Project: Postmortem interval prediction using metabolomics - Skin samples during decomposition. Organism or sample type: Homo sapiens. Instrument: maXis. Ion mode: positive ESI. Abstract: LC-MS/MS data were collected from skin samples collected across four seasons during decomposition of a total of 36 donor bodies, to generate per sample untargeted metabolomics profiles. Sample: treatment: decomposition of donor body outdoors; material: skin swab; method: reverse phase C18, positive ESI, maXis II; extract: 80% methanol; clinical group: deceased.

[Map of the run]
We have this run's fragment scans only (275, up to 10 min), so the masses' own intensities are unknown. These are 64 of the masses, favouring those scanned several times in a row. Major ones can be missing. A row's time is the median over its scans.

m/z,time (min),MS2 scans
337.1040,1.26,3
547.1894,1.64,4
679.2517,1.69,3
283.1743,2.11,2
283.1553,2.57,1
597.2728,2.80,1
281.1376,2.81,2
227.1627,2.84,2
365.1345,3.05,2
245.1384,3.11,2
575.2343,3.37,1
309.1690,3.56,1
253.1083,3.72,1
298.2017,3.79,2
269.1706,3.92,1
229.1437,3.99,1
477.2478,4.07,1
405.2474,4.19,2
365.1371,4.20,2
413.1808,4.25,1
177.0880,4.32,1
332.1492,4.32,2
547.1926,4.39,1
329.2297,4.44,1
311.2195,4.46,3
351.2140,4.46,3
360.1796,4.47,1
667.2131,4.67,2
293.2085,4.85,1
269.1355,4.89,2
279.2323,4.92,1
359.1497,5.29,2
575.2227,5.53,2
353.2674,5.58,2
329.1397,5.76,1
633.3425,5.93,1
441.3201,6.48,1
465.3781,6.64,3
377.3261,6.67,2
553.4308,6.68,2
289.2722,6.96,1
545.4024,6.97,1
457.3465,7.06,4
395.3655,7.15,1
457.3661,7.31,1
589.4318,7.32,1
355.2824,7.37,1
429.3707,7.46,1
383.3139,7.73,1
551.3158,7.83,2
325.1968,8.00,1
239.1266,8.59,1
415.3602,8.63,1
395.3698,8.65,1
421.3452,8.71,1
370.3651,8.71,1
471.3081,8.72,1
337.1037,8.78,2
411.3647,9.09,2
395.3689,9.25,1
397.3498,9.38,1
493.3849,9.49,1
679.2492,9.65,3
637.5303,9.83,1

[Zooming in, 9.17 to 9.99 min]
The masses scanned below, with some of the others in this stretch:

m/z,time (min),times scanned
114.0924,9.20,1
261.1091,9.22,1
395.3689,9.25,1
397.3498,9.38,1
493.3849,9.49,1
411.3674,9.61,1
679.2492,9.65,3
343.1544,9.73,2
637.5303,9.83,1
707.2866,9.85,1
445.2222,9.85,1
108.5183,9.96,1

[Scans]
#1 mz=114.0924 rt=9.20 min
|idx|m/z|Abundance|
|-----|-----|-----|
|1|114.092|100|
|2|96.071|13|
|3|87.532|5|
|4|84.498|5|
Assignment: Tentative composition C6H12NO+. This scan alone may not settle the call.

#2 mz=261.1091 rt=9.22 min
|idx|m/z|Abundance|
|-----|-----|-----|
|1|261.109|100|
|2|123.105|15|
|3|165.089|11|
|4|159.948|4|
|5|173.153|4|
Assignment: Ion formula C13H18NaO4+; adduct and structure open. This ion alone may not settle the call.

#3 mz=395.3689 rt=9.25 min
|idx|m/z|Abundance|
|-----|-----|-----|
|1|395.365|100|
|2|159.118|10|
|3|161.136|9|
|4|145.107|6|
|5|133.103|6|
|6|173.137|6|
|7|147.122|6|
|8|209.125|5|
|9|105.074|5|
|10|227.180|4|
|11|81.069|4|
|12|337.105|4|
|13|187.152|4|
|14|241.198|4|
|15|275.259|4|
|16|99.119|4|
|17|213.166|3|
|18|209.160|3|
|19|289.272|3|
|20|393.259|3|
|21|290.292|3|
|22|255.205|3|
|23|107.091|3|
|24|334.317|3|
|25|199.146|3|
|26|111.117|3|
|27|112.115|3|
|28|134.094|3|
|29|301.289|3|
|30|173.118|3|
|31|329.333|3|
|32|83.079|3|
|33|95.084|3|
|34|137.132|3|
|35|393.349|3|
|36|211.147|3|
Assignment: Tentative composition C29H47+. This scan alone may not settle the call.

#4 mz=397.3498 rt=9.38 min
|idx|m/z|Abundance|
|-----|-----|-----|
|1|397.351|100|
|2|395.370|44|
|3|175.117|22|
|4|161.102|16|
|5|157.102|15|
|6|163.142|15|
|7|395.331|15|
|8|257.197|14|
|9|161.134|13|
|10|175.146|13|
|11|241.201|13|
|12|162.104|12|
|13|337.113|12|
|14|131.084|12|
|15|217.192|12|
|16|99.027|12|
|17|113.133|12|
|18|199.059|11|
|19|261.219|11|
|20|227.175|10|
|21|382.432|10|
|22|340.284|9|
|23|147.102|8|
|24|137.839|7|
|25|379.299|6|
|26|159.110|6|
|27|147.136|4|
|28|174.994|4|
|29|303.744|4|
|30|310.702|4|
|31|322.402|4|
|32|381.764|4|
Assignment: Tentative composition C28H45O+. This scan alone may not settle the call.

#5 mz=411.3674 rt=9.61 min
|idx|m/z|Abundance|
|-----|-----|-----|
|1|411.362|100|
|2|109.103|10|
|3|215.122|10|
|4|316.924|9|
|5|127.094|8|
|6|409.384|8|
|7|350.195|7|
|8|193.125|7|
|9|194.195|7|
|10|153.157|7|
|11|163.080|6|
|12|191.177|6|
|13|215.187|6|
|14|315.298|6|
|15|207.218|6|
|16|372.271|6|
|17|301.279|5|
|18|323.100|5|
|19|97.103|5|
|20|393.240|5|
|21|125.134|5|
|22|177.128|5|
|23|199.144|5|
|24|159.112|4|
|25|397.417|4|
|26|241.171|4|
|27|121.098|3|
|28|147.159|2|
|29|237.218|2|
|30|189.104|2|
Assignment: Small ions: 147.159 C6H19N4+, 125.134 C9H17+, 109.103 C8H13+, 97.103 C7H13+.

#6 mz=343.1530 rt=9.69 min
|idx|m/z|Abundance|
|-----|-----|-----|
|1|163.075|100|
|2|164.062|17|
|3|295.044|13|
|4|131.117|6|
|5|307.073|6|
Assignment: Ion C20H23O5+, likely [M+H]+ of C20H22O5; structure open. Estimated probability 0.72.
Chance of each structure for C20H22O5 [M+H]+: Di(propylene glycol) dibenzoate, CC(COCC(C)OC(=O)c1ccccc1)OC(=O)c1ccccc1 (0.42); none of these (0.58)
Assigned peaks: 163.075 C10H11O2+ (C10H12O3 lost)

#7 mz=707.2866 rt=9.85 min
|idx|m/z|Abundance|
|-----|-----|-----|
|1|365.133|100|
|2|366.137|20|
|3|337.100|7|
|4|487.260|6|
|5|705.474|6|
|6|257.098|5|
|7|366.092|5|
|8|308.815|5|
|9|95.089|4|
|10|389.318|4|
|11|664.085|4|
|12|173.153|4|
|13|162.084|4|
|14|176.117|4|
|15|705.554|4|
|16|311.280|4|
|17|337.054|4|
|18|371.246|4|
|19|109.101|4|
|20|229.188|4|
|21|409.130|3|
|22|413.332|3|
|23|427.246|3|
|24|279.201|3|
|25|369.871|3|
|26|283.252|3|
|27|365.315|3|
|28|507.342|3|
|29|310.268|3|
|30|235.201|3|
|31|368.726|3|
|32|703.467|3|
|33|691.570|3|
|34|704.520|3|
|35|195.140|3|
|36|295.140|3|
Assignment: Not annotated.

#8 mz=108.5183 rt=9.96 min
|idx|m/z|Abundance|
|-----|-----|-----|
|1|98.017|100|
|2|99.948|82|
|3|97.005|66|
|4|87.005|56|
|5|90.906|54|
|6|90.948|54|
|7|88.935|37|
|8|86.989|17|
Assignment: Reads as inorganic or metal-containing ion. This scan alone may not settle the call. Estimated probability 0.72.

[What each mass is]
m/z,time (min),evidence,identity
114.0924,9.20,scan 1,tentatively C6H12NO+
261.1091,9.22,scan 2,probably C13H18NaO4+
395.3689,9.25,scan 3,tentatively C29H47+
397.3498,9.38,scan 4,tentatively C28H45O+
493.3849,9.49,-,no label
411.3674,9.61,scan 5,no label
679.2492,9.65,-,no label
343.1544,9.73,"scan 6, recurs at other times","probably C20H22O5 [M+H]+ (perhaps background, or a peak's tail)"
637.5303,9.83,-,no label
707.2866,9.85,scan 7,no label
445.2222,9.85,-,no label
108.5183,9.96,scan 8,probably an inorganic or metal-containing ion